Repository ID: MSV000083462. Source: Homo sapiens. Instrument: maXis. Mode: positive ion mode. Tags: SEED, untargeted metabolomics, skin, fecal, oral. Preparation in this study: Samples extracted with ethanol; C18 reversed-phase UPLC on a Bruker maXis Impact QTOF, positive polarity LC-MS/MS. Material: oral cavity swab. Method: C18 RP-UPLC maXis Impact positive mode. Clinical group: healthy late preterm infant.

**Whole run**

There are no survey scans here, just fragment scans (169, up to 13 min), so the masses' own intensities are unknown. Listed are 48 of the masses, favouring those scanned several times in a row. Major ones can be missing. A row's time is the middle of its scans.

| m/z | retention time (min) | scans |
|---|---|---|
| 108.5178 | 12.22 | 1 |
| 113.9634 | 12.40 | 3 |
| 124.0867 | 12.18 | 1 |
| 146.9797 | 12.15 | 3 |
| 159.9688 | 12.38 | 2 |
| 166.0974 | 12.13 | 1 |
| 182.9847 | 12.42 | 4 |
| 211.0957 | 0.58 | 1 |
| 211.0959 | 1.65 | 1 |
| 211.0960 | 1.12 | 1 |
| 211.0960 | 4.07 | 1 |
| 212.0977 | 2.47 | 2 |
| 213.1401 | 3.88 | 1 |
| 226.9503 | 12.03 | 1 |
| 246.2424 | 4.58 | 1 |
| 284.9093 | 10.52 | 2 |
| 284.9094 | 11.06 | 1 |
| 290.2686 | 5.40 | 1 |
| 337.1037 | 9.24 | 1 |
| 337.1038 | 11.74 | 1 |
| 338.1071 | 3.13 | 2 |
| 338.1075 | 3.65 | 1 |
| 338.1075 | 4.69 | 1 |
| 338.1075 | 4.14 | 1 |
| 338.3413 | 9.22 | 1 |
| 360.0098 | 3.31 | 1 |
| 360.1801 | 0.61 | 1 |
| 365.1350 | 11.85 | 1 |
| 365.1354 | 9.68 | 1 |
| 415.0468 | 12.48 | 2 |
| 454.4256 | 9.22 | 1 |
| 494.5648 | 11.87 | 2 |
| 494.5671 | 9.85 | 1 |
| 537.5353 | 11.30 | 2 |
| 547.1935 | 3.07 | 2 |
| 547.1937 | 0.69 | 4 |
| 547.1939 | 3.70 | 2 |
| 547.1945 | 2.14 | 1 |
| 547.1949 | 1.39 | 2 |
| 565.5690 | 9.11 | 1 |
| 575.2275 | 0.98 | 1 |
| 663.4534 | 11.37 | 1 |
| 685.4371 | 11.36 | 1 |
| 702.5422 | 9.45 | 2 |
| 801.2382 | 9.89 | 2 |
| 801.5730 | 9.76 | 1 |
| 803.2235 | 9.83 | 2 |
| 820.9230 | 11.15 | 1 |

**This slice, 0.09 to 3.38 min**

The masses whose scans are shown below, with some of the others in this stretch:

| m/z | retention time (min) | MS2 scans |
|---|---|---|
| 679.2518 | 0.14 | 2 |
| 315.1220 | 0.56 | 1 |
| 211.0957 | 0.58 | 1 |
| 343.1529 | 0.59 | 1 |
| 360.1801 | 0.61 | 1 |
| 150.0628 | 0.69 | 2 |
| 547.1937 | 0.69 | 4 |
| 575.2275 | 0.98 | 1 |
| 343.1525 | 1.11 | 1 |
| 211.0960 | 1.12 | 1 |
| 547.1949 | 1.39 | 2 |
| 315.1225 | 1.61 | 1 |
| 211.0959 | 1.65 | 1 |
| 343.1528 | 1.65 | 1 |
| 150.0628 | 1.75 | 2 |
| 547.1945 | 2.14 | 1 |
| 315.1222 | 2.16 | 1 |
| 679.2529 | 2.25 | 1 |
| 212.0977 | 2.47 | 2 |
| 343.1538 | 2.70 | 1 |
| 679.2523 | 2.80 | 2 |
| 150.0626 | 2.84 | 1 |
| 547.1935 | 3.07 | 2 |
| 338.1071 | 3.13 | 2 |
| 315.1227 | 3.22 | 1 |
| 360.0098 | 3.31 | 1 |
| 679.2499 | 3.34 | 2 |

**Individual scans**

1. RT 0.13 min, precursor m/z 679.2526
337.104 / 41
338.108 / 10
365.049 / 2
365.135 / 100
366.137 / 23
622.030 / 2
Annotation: Tentative formulas, best first: C33H43O15+ 0.08.

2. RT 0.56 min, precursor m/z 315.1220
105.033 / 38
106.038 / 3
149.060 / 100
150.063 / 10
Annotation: [M+H]+ of C18H18O5, probably Diethylene glycol dibenzoate, O=C(OCCOCCOC(=O)c1ccccc1)c1ccccc1. This scan alone may not settle the call.
Peak assignments:
- 105.033 = C7H5O+ benzoyl
- 149.060 = C9H9O2+
Structure candidates for C18H18O5 [M+H]+, most likely first:
- Diethylene glycol dibenzoate, O=C(OCCOCCOC(=O)c1ccccc1)c1ccccc1, p=83%
- none of these, p=17%

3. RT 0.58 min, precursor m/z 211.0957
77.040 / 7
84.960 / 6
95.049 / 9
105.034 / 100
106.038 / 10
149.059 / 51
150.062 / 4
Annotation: [M+H]+ of C11H14O4, probably 2-(2-Hydroxyethoxy)ethyl benzoate, O=C(OCCOCCO)c1ccccc1. Class: Benzene and substituted derivatives.
Peak assignments:
- 77.040 = C6H5+ phenyl
- 95.049 = C6H7O+
- 105.034 = C7H5O+ benzoyl
- 149.059 = C9H9O2+ (C2H6O2 lost)
Structure candidates for C11H14O4 [M+H]+, most likely first:
- 2-(2-Hydroxyethoxy)ethyl benzoate, O=C(OCCOCCO)c1ccccc1, p=75%
- none of these, p=25%

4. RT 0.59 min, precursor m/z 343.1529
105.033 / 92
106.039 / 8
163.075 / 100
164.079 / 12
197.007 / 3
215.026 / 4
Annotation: Tentatively Di(propylene glycol) dibenzoate, CC(COCC(C)OC(=O)c1ccccc1)OC(=O)c1ccccc1 (C20H22O5, [M+H]+). Class: Benzene and substituted derivatives.
Peak assignments:
- 105.033 = C7H5O+
- 163.075 = C10H11O2+
Structure candidates for C20H22O5 [M+H]+, most likely first:
- Di(propylene glycol) dibenzoate, CC(COCC(C)OC(=O)c1ccccc1)OC(=O)c1ccccc1, p=61%
- 2-(2-benzoyloxypropoxy)propyl benzoate, CC(COC(=O)c1ccccc1)OCC(C)OC(=O)c1ccccc1, p=11%
- 3-(3-benzoyloxypropoxy)propyl benzoate, O=C(OCCCOCCCOC(=O)c1ccccc1)c1ccccc1, p=10%
- 2-(1-benzoyloxypropan-2-yloxy)propyl benzoate, CC(COC(=O)c1ccccc1)OC(C)COC(=O)c1ccccc1, p=9%
- none of these, p=9%

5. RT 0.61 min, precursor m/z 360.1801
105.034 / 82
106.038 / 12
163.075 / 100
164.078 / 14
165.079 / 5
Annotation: Tentatively Di(propylene glycol) dibenzoate, CC(COCC(C)OC(=O)c1ccccc1)OC(=O)c1ccccc1 (C20H22O5, [M+NH4]+). Class: Benzene and substituted derivatives.
Peak assignments:
- 105.034 = C7H5O+
- 163.075 = C10H11O2+
Structure candidates for C20H22O5 [M+NH4]+, most likely first:
- Di(propylene glycol) dibenzoate, CC(COCC(C)OC(=O)c1ccccc1)OC(=O)c1ccccc1, p=63%
- 2-(2-benzoyloxypropoxy)propyl benzoate, CC(COC(=O)c1ccccc1)OCC(C)OC(=O)c1ccccc1, p=14%
- 2-(1-benzoyloxypropan-2-yloxy)propyl benzoate, CC(COC(=O)c1ccccc1)OC(C)COC(=O)c1ccccc1, p=6%
- 3-(3-benzoyloxypropoxy)propyl benzoate, O=C(OCCCOCCCOC(=O)c1ccccc1)c1ccccc1, p=4%
- none of these, p=13%

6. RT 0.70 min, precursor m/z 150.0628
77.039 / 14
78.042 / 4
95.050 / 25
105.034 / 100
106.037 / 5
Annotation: Composition C9H9O2+; not identified further. The selected precursor is its M+1 isotope peak.

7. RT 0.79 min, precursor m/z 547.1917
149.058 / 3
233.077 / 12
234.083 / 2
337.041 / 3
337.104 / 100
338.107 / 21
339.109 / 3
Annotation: Tentative formulas, best first: C26H31N2O11+ 0.09.

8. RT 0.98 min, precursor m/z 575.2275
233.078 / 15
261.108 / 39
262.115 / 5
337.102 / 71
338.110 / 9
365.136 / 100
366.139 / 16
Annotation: C31H36NaO9+; most likely C31H36O9 as [M+Na]+. No structure assigned.
Peak assignments:
- 233.078 = C11H14NaO4+
- 261.108 = C13H18NaO4+
- 337.102 = C18H18NaO5+

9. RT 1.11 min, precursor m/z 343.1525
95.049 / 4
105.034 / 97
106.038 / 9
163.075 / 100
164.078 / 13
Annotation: Tentatively Di(propylene glycol) dibenzoate, CC(COCC(C)OC(=O)c1ccccc1)OC(=O)c1ccccc1 (C20H22O5, [M+H]+). Class: Benzene and substituted derivatives.
Peak assignments:
- 105.034 = C7H5O+
- 163.075 = C10H11O2+
Structure candidates for C20H22O5 [M+H]+, most likely first:
- Di(propylene glycol) dibenzoate, CC(COCC(C)OC(=O)c1ccccc1)OC(=O)c1ccccc1, p=61%
- 2-(2-benzoyloxypropoxy)propyl benzoate, CC(COC(=O)c1ccccc1)OCC(C)OC(=O)c1ccccc1, p=11%
- 3-(3-benzoyloxypropoxy)propyl benzoate, O=C(OCCCOCCCOC(=O)c1ccccc1)c1ccccc1, p=10%
- 2-(1-benzoyloxypropan-2-yloxy)propyl benzoate, CC(COC(=O)c1ccccc1)OC(C)COC(=O)c1ccccc1, p=9%
- none of these, p=9%

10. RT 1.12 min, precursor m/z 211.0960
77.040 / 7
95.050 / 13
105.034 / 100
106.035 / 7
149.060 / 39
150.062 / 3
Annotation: [M+H]+ of C11H14O4, probably 2-(2-Hydroxyethoxy)ethyl benzoate, O=C(OCCOCCO)c1ccccc1. Class: Benzene and substituted derivatives.
Peak assignments:
- 77.040 = C6H5+ phenyl
- 95.050 = C6H7O+
- 105.034 = C7H5O+ benzoyl
- 149.060 = C9H9O2+ (C2H6O2 lost)
Structure candidates for C11H14O4 [M+H]+, most likely first:
- 2-(2-Hydroxyethoxy)ethyl benzoate, O=C(OCCOCCO)c1ccccc1, p=75%
- none of these, p=25%

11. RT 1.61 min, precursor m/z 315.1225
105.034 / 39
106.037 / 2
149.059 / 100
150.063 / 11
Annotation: Tentatively Diethylene glycol dibenzoate, O=C(OCCOCCOC(=O)c1ccccc1)c1ccccc1 (C18H18O5, [M+H]+).
Peak assignments:
- 105.034 = C7H5O+
- 149.059 = C9H9O2+
Structure candidates for C18H18O5 [M+H]+, most likely first:
- Diethylene glycol dibenzoate, O=C(OCCOCCOC(=O)c1ccccc1)c1ccccc1, p=56%
- none of these, p=44%

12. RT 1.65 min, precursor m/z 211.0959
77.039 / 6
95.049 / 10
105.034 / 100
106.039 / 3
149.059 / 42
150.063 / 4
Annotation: [M+H]+ of C11H14O4, probably 2-(2-Hydroxyethoxy)ethyl benzoate, O=C(OCCOCCO)c1ccccc1. Class: Benzene and substituted derivatives.
Peak assignments:
- 77.039 = C6H5+ phenyl
- 95.049 = C6H7O+
- 105.034 = C7H5O+ benzoyl
- 149.059 = C9H9O2+ (C2H6O2 lost)
Structure candidates for C11H14O4 [M+H]+, most likely first:
- 2-(2-Hydroxyethoxy)ethyl benzoate, O=C(OCCOCCO)c1ccccc1, p=75%
- none of these, p=25%

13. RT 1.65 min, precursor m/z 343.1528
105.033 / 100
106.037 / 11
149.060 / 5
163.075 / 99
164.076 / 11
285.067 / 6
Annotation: Tentatively Di(propylene glycol) dibenzoate, CC(COCC(C)OC(=O)c1ccccc1)OC(=O)c1ccccc1 (C20H22O5, [M+H]+). Class: Benzene and substituted derivatives.
Peak assignments:
- 105.033 = C7H5O+
- 149.060 = C9H9O2+
- 163.075 = C10H11O2+
Structure candidates for C20H22O5 [M+H]+, most likely first:
- Di(propylene glycol) dibenzoate, CC(COCC(C)OC(=O)c1ccccc1)OC(=O)c1ccccc1, p=61%
- 2-(2-benzoyloxypropoxy)propyl benzoate, CC(COC(=O)c1ccccc1)OCC(C)OC(=O)c1ccccc1, p=11%
- 3-(3-benzoyloxypropoxy)propyl benzoate, O=C(OCCCOCCCOC(=O)c1ccccc1)c1ccccc1, p=10%
- 2-(1-benzoyloxypropan-2-yloxy)propyl benzoate, CC(COC(=O)c1ccccc1)OC(C)COC(=O)c1ccccc1, p=9%
- none of these, p=9%

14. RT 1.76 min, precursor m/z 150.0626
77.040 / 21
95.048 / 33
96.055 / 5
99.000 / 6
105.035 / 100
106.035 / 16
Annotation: Composition C9H9O2+; not identified further. The selected precursor is its M+1 isotope peak.

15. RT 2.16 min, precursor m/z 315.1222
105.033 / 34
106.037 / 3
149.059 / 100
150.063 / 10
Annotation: [M+H]+ of C18H18O5, probably Diethylene glycol dibenzoate, O=C(OCCOCCOC(=O)c1ccccc1)c1ccccc1. This scan alone may not settle the call.
Peak assignments:
- 105.033 = C7H5O+ benzoyl
- 149.059 = C9H9O2+
Structure candidates for C18H18O5 [M+H]+, most likely first:
- Diethylene glycol dibenzoate, O=C(OCCOCCOC(=O)c1ccccc1)c1ccccc1, p=82%
- none of these, p=18%

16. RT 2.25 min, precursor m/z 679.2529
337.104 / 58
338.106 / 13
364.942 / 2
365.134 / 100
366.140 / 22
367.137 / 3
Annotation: Tentative formulas, best first: C40H39O10+ 0.28; C31H44NaO15+ 0.17.

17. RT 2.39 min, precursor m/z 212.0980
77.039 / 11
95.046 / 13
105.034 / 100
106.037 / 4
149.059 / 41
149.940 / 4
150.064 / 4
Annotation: Tentatively 2-(2-Hydroxyethoxy)ethyl benzoate, O=C(OCCOCCO)c1ccccc1 (C11H14O4, [M+H]+). The selected precursor is its M+1 isotope peak.

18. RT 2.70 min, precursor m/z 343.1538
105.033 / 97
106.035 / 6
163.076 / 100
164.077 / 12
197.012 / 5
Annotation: Tentatively Di(propylene glycol) dibenzoate, CC(COCC(C)OC(=O)c1ccccc1)OC(=O)c1ccccc1 (C20H22O5, [M+H]+). Class: Benzene and substituted derivatives.
Peak assignments:
- 105.033 = C7H5O+
- 163.076 = C10H11O2+
Structure candidates for C20H22O5 [M+H]+, most likely first:
- Di(propylene glycol) dibenzoate, CC(COCC(C)OC(=O)c1ccccc1)OC(=O)c1ccccc1, p=61%
- 2-(2-benzoyloxypropoxy)propyl benzoate, CC(COC(=O)c1ccccc1)OCC(C)OC(=O)c1ccccc1, p=11%
- 3-(3-benzoyloxypropoxy)propyl benzoate, O=C(OCCCOCCCOC(=O)c1ccccc1)c1ccccc1, p=10%
- 2-(1-benzoyloxypropan-2-yloxy)propyl benzoate, CC(COC(=O)c1ccccc1)OC(C)COC(=O)c1ccccc1, p=9%
- none of these, p=9%

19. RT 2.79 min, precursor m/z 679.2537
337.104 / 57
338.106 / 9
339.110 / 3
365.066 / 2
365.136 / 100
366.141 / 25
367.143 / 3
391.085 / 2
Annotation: Tentative formulas, best first: C40H39O10+ 0.14.

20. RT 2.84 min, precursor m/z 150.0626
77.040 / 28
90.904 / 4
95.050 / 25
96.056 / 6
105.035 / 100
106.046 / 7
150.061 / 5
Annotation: Composition C9H9O2+; not identified further. The selected precursor is its M+1 isotope peak.

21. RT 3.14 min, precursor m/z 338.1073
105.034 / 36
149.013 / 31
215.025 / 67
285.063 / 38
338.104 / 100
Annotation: Best ion formula, uncertain: C18H18NaO5+. The selected precursor is its M+1 isotope peak.

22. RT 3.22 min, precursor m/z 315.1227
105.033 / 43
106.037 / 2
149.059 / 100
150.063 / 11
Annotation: Tentatively Diethylene glycol dibenzoate, O=C(OCCOCCOC(=O)c1ccccc1)c1ccccc1 (C18H18O5, [M+H]+).
Peak assignments:
- 105.033 = C7H5O+
- 149.059 = C9H9O2+
Structure candidates for C18H18O5 [M+H]+, most likely first:
- Diethylene glycol dibenzoate, O=C(OCCOCCOC(=O)c1ccccc1)c1ccccc1, p=56%
- none of these, p=44%

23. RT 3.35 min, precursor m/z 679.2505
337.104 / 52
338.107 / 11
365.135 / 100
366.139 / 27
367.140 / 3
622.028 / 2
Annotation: Best ion formula, uncertain: C38H40NaO10+. Another ion of the same compound would help confirm this.

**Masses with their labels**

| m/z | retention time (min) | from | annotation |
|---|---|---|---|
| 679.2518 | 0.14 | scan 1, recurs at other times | unassigned (perhaps background, or a peak's tail) |
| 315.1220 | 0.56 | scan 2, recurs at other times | likely Diethylene glycol dibenzoate, C18H18O5 [M+H]+, usually a lab contaminant (perhaps background, or a peak's tail) |
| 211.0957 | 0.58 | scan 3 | likely 2-(2-Hydroxyethoxy)ethyl benzoate, C11H14O4 [M+H]+, usually a lab contaminant |
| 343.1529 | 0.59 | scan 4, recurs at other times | tentatively Di(propylene glycol) dibenzoate, C20H22O5 [M+H]+, usually a lab contaminant (perhaps background, or a peak's tail) |
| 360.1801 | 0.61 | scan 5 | tentatively Di(propylene glycol) dibenzoate, C20H22O5 [M+NH4]+, usually a lab contaminant |
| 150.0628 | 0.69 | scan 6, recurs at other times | perhaps an isotope peak of C9H9O2+ (perhaps background, or a peak's tail) |
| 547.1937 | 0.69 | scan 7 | unassigned |
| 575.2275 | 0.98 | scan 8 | probably C31H36O9 [M+Na]+ |
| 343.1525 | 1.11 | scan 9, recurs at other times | tentatively Di(propylene glycol) dibenzoate, C20H22O5 [M+H]+, usually a lab contaminant (perhaps background, or a peak's tail) |
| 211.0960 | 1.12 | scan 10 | likely 2-(2-Hydroxyethoxy)ethyl benzoate, C11H14O4 [M+H]+, usually a lab contaminant |
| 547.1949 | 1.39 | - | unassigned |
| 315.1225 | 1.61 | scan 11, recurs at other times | tentatively Diethylene glycol dibenzoate, C18H18O5 [M+H]+, usually a lab contaminant (perhaps background, or a peak's tail) |
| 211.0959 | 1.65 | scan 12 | likely 2-(2-Hydroxyethoxy)ethyl benzoate, C11H14O4 [M+H]+, usually a lab contaminant |
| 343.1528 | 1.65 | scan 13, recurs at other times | tentatively Di(propylene glycol) dibenzoate, C20H22O5 [M+H]+, usually a lab contaminant (perhaps background, or a peak's tail) |
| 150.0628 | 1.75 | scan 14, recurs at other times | perhaps an isotope peak of C9H9O2+ (perhaps background, or a peak's tail) |
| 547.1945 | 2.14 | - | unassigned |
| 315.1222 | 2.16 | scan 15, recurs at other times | likely Diethylene glycol dibenzoate, C18H18O5 [M+H]+, usually a lab contaminant (perhaps background, or a peak's tail) |
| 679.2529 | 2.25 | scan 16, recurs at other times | unassigned (perhaps background, or a peak's tail) |
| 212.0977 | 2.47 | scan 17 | perhaps an isotope peak of C11H15O4+ |
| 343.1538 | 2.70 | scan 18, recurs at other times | tentatively Di(propylene glycol) dibenzoate, C20H22O5 [M+H]+, usually a lab contaminant (perhaps background, or a peak's tail) |
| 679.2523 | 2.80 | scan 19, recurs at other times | unassigned (perhaps background, or a peak's tail) |
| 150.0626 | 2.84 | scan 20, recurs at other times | perhaps an isotope peak of C9H9O2+ (perhaps background, or a peak's tail) |
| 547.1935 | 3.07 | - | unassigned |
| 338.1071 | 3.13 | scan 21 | perhaps an isotope peak of C18H18NaO5+ |
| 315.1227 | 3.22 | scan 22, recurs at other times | tentatively Diethylene glycol dibenzoate, C18H18O5 [M+H]+, usually a lab contaminant (perhaps background, or a peak's tail) |
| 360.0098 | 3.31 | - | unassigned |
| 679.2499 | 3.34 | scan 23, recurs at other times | tentatively C38H40NaO10+ (perhaps background, or a peak's tail) |